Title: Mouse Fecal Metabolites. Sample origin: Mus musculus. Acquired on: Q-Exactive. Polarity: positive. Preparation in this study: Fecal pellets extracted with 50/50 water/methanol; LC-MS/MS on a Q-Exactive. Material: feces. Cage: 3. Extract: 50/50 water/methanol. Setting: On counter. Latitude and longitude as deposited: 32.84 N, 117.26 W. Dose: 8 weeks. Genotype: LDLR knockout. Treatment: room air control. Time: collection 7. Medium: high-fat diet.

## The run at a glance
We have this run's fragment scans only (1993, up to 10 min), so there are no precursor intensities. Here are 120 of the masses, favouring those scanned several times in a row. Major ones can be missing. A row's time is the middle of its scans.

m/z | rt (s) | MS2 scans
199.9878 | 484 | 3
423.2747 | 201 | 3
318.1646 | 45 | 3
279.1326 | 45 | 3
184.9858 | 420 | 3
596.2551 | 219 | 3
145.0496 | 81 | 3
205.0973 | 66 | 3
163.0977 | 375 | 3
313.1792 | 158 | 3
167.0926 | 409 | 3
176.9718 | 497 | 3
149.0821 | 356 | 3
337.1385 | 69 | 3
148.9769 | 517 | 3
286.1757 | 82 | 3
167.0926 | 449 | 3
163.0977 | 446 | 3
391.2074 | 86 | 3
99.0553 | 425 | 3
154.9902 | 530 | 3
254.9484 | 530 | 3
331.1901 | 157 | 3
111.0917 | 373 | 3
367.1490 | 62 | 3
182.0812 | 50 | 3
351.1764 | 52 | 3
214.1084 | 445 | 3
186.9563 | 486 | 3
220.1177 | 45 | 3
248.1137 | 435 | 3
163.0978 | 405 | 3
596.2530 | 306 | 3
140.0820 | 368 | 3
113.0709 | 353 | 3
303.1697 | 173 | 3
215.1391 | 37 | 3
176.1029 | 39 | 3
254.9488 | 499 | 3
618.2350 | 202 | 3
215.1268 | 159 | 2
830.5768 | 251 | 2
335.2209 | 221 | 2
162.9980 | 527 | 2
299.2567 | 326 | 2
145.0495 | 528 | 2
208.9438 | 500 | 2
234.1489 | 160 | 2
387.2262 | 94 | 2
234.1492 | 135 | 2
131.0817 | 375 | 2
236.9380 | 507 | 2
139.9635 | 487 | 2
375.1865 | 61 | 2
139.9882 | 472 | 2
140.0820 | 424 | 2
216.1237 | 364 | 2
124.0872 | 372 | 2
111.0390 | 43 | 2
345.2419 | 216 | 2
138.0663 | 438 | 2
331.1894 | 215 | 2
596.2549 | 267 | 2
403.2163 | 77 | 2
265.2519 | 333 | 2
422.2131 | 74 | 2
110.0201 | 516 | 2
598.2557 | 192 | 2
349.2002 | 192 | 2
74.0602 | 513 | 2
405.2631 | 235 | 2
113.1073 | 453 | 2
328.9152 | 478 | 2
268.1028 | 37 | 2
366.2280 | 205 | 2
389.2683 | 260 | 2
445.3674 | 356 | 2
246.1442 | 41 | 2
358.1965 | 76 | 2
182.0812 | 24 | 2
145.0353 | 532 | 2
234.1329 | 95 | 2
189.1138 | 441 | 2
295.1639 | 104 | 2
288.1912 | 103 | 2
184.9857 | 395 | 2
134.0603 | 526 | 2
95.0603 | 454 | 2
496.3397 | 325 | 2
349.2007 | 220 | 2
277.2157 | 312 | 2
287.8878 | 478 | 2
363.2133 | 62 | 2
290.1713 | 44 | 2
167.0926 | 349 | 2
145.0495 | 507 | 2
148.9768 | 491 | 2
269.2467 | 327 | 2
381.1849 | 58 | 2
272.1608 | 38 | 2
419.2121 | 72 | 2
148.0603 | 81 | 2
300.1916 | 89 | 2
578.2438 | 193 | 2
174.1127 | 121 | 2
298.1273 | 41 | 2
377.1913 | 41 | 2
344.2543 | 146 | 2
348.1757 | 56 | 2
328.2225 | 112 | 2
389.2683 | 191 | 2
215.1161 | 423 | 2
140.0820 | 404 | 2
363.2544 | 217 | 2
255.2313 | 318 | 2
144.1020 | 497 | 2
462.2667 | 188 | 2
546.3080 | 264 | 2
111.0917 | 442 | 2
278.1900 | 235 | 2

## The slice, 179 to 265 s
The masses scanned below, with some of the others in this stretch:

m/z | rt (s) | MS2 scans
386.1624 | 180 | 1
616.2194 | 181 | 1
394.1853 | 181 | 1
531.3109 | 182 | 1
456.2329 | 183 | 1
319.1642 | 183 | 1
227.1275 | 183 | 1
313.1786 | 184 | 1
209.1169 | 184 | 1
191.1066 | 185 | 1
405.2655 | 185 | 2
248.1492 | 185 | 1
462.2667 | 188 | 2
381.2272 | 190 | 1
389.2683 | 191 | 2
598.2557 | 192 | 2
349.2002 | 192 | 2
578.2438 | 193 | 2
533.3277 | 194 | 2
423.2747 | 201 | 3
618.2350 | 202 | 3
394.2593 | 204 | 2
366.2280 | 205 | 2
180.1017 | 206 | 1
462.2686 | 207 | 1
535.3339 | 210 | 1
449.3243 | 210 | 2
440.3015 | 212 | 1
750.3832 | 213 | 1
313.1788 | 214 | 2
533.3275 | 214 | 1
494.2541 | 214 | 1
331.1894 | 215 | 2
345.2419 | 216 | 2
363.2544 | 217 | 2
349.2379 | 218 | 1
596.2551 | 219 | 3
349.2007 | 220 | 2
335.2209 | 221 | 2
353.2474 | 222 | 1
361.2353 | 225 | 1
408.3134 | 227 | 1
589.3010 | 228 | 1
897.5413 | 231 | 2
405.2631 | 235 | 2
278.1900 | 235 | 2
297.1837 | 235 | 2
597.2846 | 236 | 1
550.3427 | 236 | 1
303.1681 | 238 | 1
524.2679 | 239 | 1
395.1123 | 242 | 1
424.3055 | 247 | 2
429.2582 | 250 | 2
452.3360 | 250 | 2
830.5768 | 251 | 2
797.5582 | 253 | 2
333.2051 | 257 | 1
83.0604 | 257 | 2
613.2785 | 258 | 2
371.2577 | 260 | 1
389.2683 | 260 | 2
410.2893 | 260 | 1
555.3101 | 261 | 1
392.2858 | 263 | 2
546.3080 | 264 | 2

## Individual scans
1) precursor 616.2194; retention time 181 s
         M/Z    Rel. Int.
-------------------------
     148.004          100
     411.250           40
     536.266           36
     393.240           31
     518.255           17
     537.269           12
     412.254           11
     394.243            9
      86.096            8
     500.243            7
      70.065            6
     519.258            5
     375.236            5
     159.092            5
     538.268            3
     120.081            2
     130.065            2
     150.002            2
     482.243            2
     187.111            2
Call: C26H43NNaO10S2+; most likely C26H43NO10S2 as [M+Na]+. No structure assigned. (p = 0.99). Likely class: Steroids and steroid derivatives.
Peaks: 70.065 = C4H8N+; 86.096 = C5H12N+; 411.250 = C24H36NaO4+; 518.255 = C26H41NNaO6S+ (H2O4S lost); 536.266 = C26H43NNaO7S+ (SO3 lost)
Chance of each structure for C26H43NO10S2 [M+Na]+: CC(CCC(=O)NCCS(=O)(=O)O)C1CCC2C3C(=O)CC4CC(OS(=O)(=O)O)CCC4(C)C3CC(O)C12C (in silico) (7%); CC(CCC(=O)NCCS(=O)(=O)O)C1CCC2C3C(OS(=O)(=O)O)CC4CC(=O)CCC4(C)C3CC(O)C12C (in silico) (4%); none of these (89%)

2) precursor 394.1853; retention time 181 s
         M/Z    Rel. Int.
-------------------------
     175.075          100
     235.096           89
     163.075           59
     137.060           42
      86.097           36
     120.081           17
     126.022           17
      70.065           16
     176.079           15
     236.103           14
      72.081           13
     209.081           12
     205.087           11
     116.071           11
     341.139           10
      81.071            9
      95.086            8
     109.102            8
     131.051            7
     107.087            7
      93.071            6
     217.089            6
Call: The ion is C20H28NO7+. (p = 0.99).
Peaks: 81.071 = C6H9+; 93.071 = C7H9+; 95.086 = C7H11+; 107.087 = C8H11+; 137.060 = C8H9O2+; 163.075 = C10H11O2+; 175.075 = C11H11O2+; 205.087 = C12H13O3+ (C8H15NO4 lost); 209.081 = C11H13O4+ (C9H15NO3 lost); 235.096 = C13H15O4+ (C7H13NO3 lost); 236.103 = C13H16O4+•; 341.139 = C20H21O5+ (2 H2O + NH3 lost)

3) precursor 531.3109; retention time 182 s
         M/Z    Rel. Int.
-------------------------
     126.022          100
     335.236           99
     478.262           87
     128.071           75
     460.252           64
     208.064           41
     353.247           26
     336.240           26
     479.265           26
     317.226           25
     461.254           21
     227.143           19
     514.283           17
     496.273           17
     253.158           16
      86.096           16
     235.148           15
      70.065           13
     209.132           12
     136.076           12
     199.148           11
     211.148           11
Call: C26H47N2O7S+; most likely C26H43NO7S as [M+NH4]+. No structure assigned. (p = 0.94).
Peaks: 70.065 = C4H8N+; 86.096 = C5H12N+; 126.022 = C2H8NO3S+; 128.071 = C6H10NO2+; 136.076 = C8H10NO+; 199.148 = C15H19+; 208.064 = C7H14NO4S+; 211.148 = C16H19+; 227.143 = C16H19O+; 460.252 = C26H38NO4S+; 478.262 = C26H40NO5S+ (2 H2O + NH3 lost); 496.273 = C26H42NO6S+ (H2O + NH3 lost); 514.283 = C26H44NO7S+ (NH3 lost)
Chance of each structure for C26H43NO7S [M+NH4]+: 7-oxo-taurodeoxycholate, CC(CCC(=O)NCCS(=O)(=O)O)C1CCC2C3C(=O)CC4CC(O)CCC4(C)C3CC(O)C12C (44%); none of these (56%)

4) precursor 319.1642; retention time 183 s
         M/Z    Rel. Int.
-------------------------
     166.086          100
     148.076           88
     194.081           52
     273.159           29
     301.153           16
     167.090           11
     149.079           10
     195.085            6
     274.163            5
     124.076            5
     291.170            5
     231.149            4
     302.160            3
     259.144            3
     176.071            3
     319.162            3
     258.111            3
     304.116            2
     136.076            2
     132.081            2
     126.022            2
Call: C17H23N2O4+; most likely C17H22N2O4 as [M+H]+. No structure assigned. (p = 0.96).
Peaks: 124.076 = C7H10NO+ (C10H13NO3 lost); 148.076 = C9H10NO+ (C8H13NO3 lost); 166.086 = C9H12NO2+ (C8H11NO2 lost); 194.081 = C10H12NO3+ (C7H11NO lost); 231.149 = C14H19N2O+ (C3H4O3 lost); 273.159 = C16H21N2O2+ (CH2O2 lost); 291.170 = C16H23N2O3+ (CO lost); 301.153 = C17H21N2O3+ (H2O lost); 319.162 = C17H23N2O4+ precursor

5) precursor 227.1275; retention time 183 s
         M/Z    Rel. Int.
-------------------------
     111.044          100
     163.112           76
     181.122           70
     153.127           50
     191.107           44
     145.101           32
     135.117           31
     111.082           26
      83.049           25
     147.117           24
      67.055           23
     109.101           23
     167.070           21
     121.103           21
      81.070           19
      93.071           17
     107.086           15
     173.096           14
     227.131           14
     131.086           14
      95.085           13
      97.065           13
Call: Best formula C12H18O4 as [M+H]+; not identified further.
Peaks: 67.055 = C5H7+ (C7H12O4 lost); 81.070 = C6H9+ (C6H10O4 lost); 83.049 = C5H7O+ (C7H12O3 lost); 93.071 = C7H9+ (C5H10O4 lost); 95.085 = C7H11+ (C5H8O4 lost); 97.065 = C6H9O+ (C6H10O3 lost); 107.086 = C8H11+ (C4H8O4 lost); 109.101 = C8H13+ (C4H6O4 lost); 111.044 = C6H7O2+ (C6H12O2 lost); 131.086 = C10H11+; 135.117 = C10H15+ (C2H4O4 lost); 145.101 = C11H13+; 147.117 = C11H15+ (CH4O4 lost); 153.127 = C10H17O+ (C2H2O3 lost); 163.112 = C11H15O+ (CH2O2 + H2O lost); 167.070 = C9H11O3+ (C3H8O lost); 173.096 = C12H13O+ (3 H2O lost); 181.122 = C11H17O2+ (CH2O2 lost); 191.107 = C12H15O2+ (2 H2O lost)

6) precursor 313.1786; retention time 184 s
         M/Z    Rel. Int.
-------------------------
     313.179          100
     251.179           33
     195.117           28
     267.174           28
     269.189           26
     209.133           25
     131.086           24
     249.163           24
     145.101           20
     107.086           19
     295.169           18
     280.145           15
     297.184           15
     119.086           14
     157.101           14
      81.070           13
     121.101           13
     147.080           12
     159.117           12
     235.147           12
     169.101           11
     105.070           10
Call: Level 4: C20H25O3+.
Peaks: 81.070 = C6H9+; 105.070 = C8H9+; 107.086 = C8H11+; 119.086 = C9H11+ (C11H14O3 lost); 121.101 = C9H13+ (C11H12O3 lost); 131.086 = C10H11+ (C10H14O3 lost); 145.101 = C11H13+ (C9H12O3 lost); 147.080 = C10H11O+ (C10H14O2 lost); 157.101 = C12H13+ (C8H12O3 lost); 159.117 = C12H15+ (C8H10O3 lost); 169.101 = C13H13+ (C7H12O3 lost); 195.117 = C15H15+ (C5H10O3 lost); 209.133 = C16H17+ (C4H8O3 lost); 235.147 = C18H19+ (C2H6O3 lost); 249.163 = C19H21+ (CH2O2 + H2O lost); 251.179 = C19H23+ (CH2O3 lost); 267.174 = C19H23O+ (CH2O2 lost); 269.189 = C19H25O+ (CO2 lost); 280.145 = C19H20O2+•; 295.169 = C20H23O2+ (H2O lost); 313.179 = C20H25O3+ precursor

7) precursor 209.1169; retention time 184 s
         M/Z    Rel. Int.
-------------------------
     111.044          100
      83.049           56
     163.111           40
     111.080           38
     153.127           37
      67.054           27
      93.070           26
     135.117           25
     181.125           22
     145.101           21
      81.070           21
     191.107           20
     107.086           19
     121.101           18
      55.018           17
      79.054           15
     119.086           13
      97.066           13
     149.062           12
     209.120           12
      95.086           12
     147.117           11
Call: Elutes with scan 5, and together they fit one molecule, C12H18O4, as [M+H]+ there and [M+H-H2O]+ here. That would make the ion C12H17O3+.
Peaks: 55.018 = C3H3O+ (C9H14O2 lost); 67.054 = C5H7+ (C7H10O3 lost); 79.054 = C6H7+ (C6H10O3 lost); 81.070 = C6H9+ (C6H8O3 lost); 83.049 = C5H7O+ (C7H10O2 lost); 93.070 = C7H9+ (C5H8O3 lost); 95.086 = C7H11+ (C5H6O3 lost); 97.066 = C6H9O+ (C6H8O2 lost); 107.086 = C8H11+ (C4H6O3 lost); 111.044 = C6H7O2+ (C6H10O lost); 111.080 = C7H11O+ (C5H6O2 lost); 119.086 = C9H11+ (C3H6O3 lost); 121.101 = C9H13+ (C3H4O3 lost); 135.117 = C10H15+ (C2H2O3 lost); 145.101 = C11H13+ (CH2O2 + H2O lost); 147.117 = C11H15+ (CH2O3 lost); 153.127 = C10H17O+ (C2O2 lost); 163.111 = C11H15O+ (CH2O2 lost); 191.107 = C12H15O2+ (H2O lost)

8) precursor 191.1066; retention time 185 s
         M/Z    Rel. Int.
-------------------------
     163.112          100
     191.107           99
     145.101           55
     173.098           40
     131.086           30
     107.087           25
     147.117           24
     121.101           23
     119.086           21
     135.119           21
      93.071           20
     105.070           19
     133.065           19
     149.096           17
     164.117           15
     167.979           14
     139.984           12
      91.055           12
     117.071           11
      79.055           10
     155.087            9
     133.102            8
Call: Elutes with scan 5, and together they fit one molecule, C12H18O4, as [M+H]+ there and [M+H-2H2O]+ here. The ion is then C12H15O2+.
Peaks: 79.055 = C6H7+ (C6H8O2 lost); 91.055 = C7H7+ (C5H8O2 lost); 93.071 = C7H9+ (C5H6O2 lost); 105.070 = C8H9+ (C4H6O2 lost); 119.086 = C9H11+ (C3H4O2 lost); 121.101 = C9H13+ (C3H2O2 lost); 131.086 = C10H11+ (C2H4O2 lost); 133.065 = C9H9O+ (C3H6O lost); 145.101 = C11H13+ (CH2O2 lost); 147.117 = C11H15+ (CO2 lost); 149.096 = C10H13O+ (C2H2O lost); 163.112 = C11H15O+ (CO lost); 191.107 = C12H15O2+ precursor
Chance of each structure: CCC=Cc1oc(O)c2c1CCC=C2 as [M+H]+ (9%); O=C1CC2CCC(=O)C2CC=CCCO1 as [M+H-H2O]+ (5%); O=C(O)CCCCCCC1=CC=CC1=O as [M+H-H2O]+ (in silico) (4%); none of these (82%)

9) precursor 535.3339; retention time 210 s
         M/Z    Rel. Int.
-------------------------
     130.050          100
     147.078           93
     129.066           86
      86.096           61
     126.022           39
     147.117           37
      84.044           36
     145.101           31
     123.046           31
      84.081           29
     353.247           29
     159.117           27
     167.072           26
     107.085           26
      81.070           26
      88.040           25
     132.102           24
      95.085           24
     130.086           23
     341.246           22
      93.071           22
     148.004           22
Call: By mass alone: 159.117 C12H15+, 147.117 C11H15+, 145.101 C11H13+, 130.050 C5H8NO3+, 107.085 C8H11+, 95.085 C7H11+, 93.071 C7H9+, 88.040 C3H6NO2+, 86.096 C5H12N+, 84.081 C5H10N+, 84.044 C4H6NO+, 81.070 C6H9+. Commonly read as 86.096 (leucine or isoleucine immonium), 84.081 (lysine or pipecolate immonium), 84.044 (glutamate or glutamine fragment), though other structures fit.

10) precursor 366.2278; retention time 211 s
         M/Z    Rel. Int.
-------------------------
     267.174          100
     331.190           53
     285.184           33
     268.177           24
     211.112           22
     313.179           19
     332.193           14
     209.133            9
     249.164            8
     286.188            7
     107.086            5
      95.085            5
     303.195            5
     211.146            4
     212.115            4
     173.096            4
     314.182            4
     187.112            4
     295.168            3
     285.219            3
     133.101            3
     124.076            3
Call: C20H32NO5+; most likely C20H28O5 as [M+NH4]+. No structure assigned. (p = 0.94).
Peaks: 95.085 = C7H11+; 107.086 = C8H11+; 173.096 = C12H13O+ (C8H19NO4 lost); 249.164 = C19H21+; 267.174 = C19H23O+; 285.184 = C19H25O2+; 303.195 = C19H27O3+ (CH5NO2 lost); 313.179 = C20H25O3+ (2 H2O + NH3 lost); 331.190 = C20H27O4+ (H2O + NH3 lost)

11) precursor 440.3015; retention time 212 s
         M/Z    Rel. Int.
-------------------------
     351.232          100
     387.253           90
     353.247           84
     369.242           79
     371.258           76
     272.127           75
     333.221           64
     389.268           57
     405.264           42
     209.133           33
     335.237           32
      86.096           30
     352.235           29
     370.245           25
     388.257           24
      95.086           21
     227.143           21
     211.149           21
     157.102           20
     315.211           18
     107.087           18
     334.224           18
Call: The ion is C24H42NO6+. (p = 0.92).
Peaks: 95.086 = C7H11+; 107.087 = C8H11+; 157.102 = C12H13+; 209.133 = C16H17+; 211.149 = C16H19+; 227.143 = C16H19O+; 351.232 = C24H31O2+; 369.242 = C24H33O3+; 387.253 = C24H35O4+ (2 H2O + NH3 lost); 405.264 = C24H37O5+ (H2O + NH3 lost)

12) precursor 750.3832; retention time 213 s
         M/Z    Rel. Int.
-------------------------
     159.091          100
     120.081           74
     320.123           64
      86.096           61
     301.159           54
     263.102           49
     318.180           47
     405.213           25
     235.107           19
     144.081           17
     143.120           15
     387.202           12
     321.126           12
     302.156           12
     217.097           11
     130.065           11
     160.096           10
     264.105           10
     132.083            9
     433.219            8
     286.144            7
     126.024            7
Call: C38H52N7O9+; most likely C38H51N7O9 as [M+H]+. No structure assigned. (p = 0.96).
Peaks: 86.096 = C5H12N+; 120.081 = C8H10N+; 130.065 = C9H8N+; 144.081 = C10H10N+; 159.091 = C10H11N2+; 217.097 = C12H13N2O2+; 235.107 = C12H15N2O3+; 263.102 = C13H15N2O4+; 286.144 = C17H20NO3+; 318.180 = C17H24N3O3+

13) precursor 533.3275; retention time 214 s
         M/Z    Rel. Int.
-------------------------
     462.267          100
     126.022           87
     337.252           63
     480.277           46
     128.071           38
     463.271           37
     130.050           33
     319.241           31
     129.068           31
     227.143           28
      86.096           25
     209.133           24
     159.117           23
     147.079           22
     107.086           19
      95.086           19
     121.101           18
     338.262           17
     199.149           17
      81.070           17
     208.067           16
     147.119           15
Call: Tentative: Taurocholic acid (C26H45NO7S, [M+NH4]+), CC(CCC(=O)NCCS(=O)(=O)O)C1CCC2C3C(O)CC4CC(O)CCC4(C)C3CC(O)C12C, or a close isomer.
Peaks: 81.070 = C6H9+; 95.086 = C7H11+; 107.086 = C8H11+; 126.022 = C2H8NO3S+; 159.117 = C12H15+; 199.149 = C15H19+; 208.067 = C10H12N2OS+•; 227.143 = C16H19O+; 462.267 = C26H40NO4S+; 480.277 = C26H42NO5S+ (2 H2O + NH3 lost)

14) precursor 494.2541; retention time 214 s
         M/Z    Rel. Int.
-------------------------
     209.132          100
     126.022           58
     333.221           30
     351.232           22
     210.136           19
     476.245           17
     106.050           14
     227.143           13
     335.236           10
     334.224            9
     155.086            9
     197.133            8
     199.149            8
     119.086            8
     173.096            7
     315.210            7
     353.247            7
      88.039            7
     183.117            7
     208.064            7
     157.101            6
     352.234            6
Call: The ion is C26H40NO6S+. (p = 0.97).
Peaks: 88.039 = C3H6NO2+; 106.050 = C3H8NO3+; 119.086 = C9H11+; 126.022 = C2H8NO3S+; 155.086 = C12H11+; 157.101 = C12H13+; 173.096 = C12H13O+; 183.117 = C14H15+; 197.133 = C15H17+; 199.149 = C15H19+; 208.064 = C7H14NO4S+; 209.132 = C16H17+; 227.143 = C16H19O+; 315.210 = C24H27+; 333.221 = C24H29O+; 335.236 = C24H31O+; 351.232 = C24H31O2+; 353.247 = C24H33O2+ (C2H7NO4S lost); 476.245 = C26H38NO5S+ (H2O lost)
Chance of each structure: CC(CCC(=O)NCCS(=O)(=O)O)C1CCC2C3C(O)CC4=CC(=O)CCC4(C)C3CC(O)C12C as [M+H-H2O]+ (in silico) (12%); CC(CCC(=O)NCCS(=O)(=O)O)C1CCC2C3C=CC4=CC(=O)CCC4(C)C3CC(O)C12C as [M+H]+ (in silico) (9%); none of these (79%)

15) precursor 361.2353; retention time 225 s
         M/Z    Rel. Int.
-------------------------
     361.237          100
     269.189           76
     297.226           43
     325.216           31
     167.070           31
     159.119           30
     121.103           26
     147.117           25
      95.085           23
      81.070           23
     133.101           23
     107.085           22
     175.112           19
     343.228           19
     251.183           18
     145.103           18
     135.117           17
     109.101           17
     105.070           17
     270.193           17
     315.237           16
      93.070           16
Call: C22H33O4+; most likely C22H32O4 as [M+H]+. No structure assigned. (p = 0.83).
Peaks: 81.070 = C6H9+; 93.070 = C7H9+; 95.085 = C7H11+; 105.070 = C8H9+; 107.085 = C8H11+; 109.101 = C8H13+; 133.101 = C10H13+; 135.117 = C10H15+; 147.117 = C11H15+; 167.070 = C9H11O3+ (C13H22O lost); 175.112 = C12H15O+ (C10H18O3 lost); 269.189 = C19H25O+ (C3H8O3 lost); 325.216 = C22H29O2+ (2 H2O lost); 343.228 = C22H31O3+ (H2O lost); 361.237 = C22H33O4+ precursor
Chance of each structure for C22H32O4 [M+H]+: CC(C(=O)O)C1CCC2C3CCC4CC5CCC4(C)C3(O5)C(=O)CC12C (9%); CC(C(=O)O)C1CCC2C3CCC4CC(=O)CCC4(C)C3C(=O)CC12C (4%); CC(C(=O)O)C1CCC2C3CC(=O)C4CC(=O)CCC4(C)C3CCC12C (in silico) (3%); none of these (84%)

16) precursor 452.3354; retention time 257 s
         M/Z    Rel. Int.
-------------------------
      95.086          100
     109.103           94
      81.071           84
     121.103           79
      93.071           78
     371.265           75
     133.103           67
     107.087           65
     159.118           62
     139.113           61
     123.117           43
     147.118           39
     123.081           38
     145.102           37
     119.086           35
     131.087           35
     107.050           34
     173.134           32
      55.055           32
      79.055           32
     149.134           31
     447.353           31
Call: The ion is C26H46NO5+. A better scan would help confirm this.

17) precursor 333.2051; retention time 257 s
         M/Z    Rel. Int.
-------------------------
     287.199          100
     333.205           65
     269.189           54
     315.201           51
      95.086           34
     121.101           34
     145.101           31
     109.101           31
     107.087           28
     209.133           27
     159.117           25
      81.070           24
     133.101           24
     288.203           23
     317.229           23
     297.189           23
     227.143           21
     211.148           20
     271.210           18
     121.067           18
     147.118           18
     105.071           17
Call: C20H29O4+; most likely C20H28O4 as [M+H]+. No structure assigned.

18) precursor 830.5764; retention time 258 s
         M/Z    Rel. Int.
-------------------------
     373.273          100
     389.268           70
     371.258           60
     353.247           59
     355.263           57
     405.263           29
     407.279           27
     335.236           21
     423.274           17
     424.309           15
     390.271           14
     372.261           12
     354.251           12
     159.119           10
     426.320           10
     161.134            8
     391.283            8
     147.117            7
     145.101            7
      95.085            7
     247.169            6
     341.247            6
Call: [2M+NH4]+ of C24H38O5; probably 3-alpha-7-beta-12-keto, CC(CCC(=O)O)C1CCC2C3C(O)CC4CC(O)CCC4(C)C3CC(=O)C12C or a near isomer. Another ion of the same compound would help confirm this. (p = 0.77).
Peaks: 95.085 = C7H11+; 145.101 = C11H13+; 147.117 = C11H15+; 247.169 = C16H23O2+; 335.236 = C24H31O+; 341.247 = C23H33O2+; 353.247 = C24H33O2+; 355.263 = C24H35O2+; 371.258 = C24H35O3+; 373.273 = C24H37O3+; 389.268 = C24H37O4+; 391.283 = C24H39O4+; 405.263 = C24H37O5+; 407.279 = C24H39O5+; 423.274 = C24H39O6+; 426.320 = C24H44NO5+

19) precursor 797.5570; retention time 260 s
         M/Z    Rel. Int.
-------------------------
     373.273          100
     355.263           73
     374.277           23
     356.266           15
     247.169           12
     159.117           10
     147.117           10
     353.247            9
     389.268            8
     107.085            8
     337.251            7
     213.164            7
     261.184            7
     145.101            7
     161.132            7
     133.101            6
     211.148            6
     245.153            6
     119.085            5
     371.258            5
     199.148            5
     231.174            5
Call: By mass alone: 161.132 C12H17+, 159.117 C12H15+, 147.117 C11H15+, 145.101 C11H13+, 133.101 C10H13+, 119.085 C9H11+, 107.085 C8H11+.

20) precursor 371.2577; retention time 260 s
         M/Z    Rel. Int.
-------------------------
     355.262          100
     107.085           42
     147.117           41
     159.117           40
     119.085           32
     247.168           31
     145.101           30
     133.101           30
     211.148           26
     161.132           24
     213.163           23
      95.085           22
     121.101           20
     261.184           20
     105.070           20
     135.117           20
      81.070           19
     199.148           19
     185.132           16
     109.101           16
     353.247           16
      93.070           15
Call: The ion is C24H35O3+. Possibly formed in the source. (p = 1.00).
Peaks: 81.070 = C6H9+; 93.070 = C7H9+; 95.085 = C7H11+; 105.070 = C8H9+; 107.085 = C8H11+; 109.101 = C8H13+; 119.085 = C9H11+; 121.101 = C9H13+; 133.101 = C10H13+; 135.117 = C10H15+; 145.101 = C11H13+; 147.117 = C11H15+; 159.117 = C12H15+; 161.132 = C12H17+; 185.132 = C14H17+ (C10H18O3 lost); 199.148 = C15H19+ (C9H16O3 lost); 211.148 = C16H19+ (C8H16O3 lost); 213.163 = C16H21+ (C8H14O3 lost); 247.168 = C16H23O2+ (C8H12O lost); 261.184 = C17H25O2+ (C7H10O lost); 353.247 = C24H33O2+ (H2O lost)

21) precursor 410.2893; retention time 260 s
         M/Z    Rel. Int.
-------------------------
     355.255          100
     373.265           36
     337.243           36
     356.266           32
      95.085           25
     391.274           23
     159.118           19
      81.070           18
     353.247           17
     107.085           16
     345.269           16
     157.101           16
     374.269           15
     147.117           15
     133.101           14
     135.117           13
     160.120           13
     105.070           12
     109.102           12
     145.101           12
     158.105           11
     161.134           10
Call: The ion is C23H40NO5+. A better scan would help confirm this.

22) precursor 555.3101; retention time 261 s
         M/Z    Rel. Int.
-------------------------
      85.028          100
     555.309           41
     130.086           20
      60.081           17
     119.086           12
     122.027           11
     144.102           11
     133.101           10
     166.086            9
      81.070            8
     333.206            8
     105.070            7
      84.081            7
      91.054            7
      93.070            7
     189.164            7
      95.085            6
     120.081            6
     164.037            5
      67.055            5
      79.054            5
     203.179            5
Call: By mass alone: 133.101 C10H13+, 120.081 C8H10N+, 119.086 C9H11+, 105.070 C8H9+, 95.085 C7H11+, 93.070 C7H9+, 91.054 C7H7+, 85.028 C4H5O2+, 84.081 C5H10N+, 81.070 C6H9+, 79.054 C6H7+, 67.055 C5H7+, 60.081 C3H10N+. Commonly read as 85.028 (the acylcarnitine marker), though other structures fit.

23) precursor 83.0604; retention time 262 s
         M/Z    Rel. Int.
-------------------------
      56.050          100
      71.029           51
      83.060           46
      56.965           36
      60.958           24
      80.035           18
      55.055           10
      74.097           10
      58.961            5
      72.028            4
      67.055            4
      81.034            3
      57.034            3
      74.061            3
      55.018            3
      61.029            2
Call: The ion is C4H7N2+. A better scan would help confirm this.

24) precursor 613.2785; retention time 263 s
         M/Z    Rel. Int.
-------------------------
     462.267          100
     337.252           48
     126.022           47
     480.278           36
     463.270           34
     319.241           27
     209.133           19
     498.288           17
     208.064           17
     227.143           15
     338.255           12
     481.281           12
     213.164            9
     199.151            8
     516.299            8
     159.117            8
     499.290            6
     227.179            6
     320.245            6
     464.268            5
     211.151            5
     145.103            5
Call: Tentatively 3-Sulfocholyltaurine, CC(CCC(=O)NCCS(=O)(=O)O)C1CCC2C3C(O)CC4CC(OS(=O)(=O)O)CCC4(C)C3CC(O)C12C or a related isomer (C26H45NO10S2, [M+NH4]+). (p = 0.52). Likely class: Steroids and steroid derivatives.
Peaks: 126.022 = C2H8NO3S+; 159.117 = C12H15+; 199.151 = C12H23S+; 208.064 = C7H14NO4S+; 211.151 = C13H23S+; 213.164 = C16H21+; 227.143 = C16H19O+; 227.179 = C17H23+; 462.267 = C22H40NO9+ (C4H9NOS2 lost); 464.268 = C22H42NO7S+ (C4H7NO3S lost); 516.299 = C26H46NO7S+ (H3NO3S lost)
Chance of each structure for C26H45NO10S2 [M+NH4]+: 3-Sulfocholyltaurine, CC(CCC(=O)NCCS(=O)(=O)O)C1CCC2C3C(O)CC4CC(OS(=O)(=O)O)CCC4(C)C3CC(O)C12C (28%); CC(CCC(=O)NCCS(=O)(=O)O)C1CCC2C3C(OS(=O)(=O)O)CC4CC(O)CCC4(C)C3CC(O)C12C (14%); CC(CCC(=O)NCCS(=O)(=O)O)C1CCC2C3C(O)CC4CC(O)CCC4(C)C3CC(OS(=O)(=O)O)C12C (in silico) (3%); none of these (55%)

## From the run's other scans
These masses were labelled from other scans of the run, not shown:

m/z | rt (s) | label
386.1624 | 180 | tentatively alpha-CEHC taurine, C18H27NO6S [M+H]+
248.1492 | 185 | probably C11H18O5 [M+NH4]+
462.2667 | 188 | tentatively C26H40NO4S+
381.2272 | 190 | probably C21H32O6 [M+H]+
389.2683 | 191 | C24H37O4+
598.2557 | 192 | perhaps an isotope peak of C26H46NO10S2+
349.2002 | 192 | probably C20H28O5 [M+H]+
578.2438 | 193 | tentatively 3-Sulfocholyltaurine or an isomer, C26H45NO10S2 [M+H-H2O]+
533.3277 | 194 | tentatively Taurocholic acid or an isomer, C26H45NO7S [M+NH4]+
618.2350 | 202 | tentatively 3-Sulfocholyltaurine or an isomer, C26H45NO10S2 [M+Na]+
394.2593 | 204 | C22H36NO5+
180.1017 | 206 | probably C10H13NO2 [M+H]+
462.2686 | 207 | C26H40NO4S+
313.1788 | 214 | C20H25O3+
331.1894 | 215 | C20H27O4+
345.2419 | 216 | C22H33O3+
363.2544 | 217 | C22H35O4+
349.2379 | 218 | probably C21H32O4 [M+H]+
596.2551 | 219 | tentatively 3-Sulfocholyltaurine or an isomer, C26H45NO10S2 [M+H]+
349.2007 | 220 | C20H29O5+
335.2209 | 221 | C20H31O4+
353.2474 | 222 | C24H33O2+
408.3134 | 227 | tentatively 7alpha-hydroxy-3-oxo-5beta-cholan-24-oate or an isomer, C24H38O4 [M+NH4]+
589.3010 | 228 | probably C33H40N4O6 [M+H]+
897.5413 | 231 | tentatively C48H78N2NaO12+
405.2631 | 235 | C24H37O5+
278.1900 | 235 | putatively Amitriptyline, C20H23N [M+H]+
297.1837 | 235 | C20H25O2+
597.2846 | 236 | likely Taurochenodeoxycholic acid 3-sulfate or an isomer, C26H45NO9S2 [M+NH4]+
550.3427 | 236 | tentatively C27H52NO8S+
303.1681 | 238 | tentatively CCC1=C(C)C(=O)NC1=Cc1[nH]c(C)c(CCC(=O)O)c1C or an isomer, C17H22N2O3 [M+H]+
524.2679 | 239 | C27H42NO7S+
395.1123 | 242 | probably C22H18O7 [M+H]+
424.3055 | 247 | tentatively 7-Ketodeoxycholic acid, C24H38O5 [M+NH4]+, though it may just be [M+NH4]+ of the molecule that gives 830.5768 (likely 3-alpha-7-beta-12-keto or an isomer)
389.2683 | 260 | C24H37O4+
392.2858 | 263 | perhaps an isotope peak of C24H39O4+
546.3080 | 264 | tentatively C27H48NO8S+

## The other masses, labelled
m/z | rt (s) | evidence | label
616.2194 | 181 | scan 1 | probably C26H43NO10S2 [M+Na]+
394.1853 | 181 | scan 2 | C20H28NO7+
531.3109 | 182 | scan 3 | probably C26H43NO7S [M+NH4]+
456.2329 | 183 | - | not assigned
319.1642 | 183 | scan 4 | probably C17H22N2O4 [M+H]+
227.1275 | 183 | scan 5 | probably C12H18O4 [M+H]+
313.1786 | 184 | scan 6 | C20H25O3+
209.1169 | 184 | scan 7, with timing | probably [M+H-H2O]+ of the molecule that gives 227.1275 (C12H18O4)
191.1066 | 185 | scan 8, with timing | probably [M+H-2H2O]+ of the molecule that gives 227.1275 (C12H18O4)
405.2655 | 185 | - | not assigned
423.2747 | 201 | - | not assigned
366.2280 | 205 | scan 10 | probably C20H28O5 [M+NH4]+
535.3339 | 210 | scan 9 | not assigned
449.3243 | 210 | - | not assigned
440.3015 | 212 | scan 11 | C24H42NO6+
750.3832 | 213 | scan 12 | probably C38H51N7O9 [M+H]+
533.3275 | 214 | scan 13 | tentatively Taurocholic acid or an isomer, C26H45NO7S [M+NH4]+
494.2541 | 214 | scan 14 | C26H40NO6S+
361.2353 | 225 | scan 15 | probably C22H32O4 [M+H]+
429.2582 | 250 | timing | probably [M+Na]+ of the molecule that gives 830.5768 (likely 3-alpha-7-beta-12-keto or an isomer)
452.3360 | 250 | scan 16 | probably C26H46NO5+
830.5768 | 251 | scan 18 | likely 3-alpha-7-beta-12-keto or an isomer, C24H38O5 [2M+NH4]+
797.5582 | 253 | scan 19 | not assigned
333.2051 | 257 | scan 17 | probably C20H28O4 [M+H]+
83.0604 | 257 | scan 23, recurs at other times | probably C4H7N2+ (perhaps background, or a peak's tail)
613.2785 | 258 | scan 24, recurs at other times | tentatively 3-Sulfocholyltaurine or an isomer, C26H45NO10S2 [M+NH4]+ (perhaps background, or a peak's tail)
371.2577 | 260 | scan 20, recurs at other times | C24H35O3+ (perhaps background, or a peak's tail)
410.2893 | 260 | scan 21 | probably C23H40NO5+
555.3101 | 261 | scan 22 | not assigned

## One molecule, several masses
- At 183 s, 3 masses probably come from one molecule, C12H18O4: 227.1275 [M+H]+, 209.1169 [M+H-H2O]+ and 191.1066 [M+H-2H2O]+.
- At 251 s, 2 masses probably come from one molecule, likely 3-alpha-7-beta-12-keto or an isomer (C24H38O5): 830.5768 [2M+NH4]+ and 429.2582 [M+Na]+.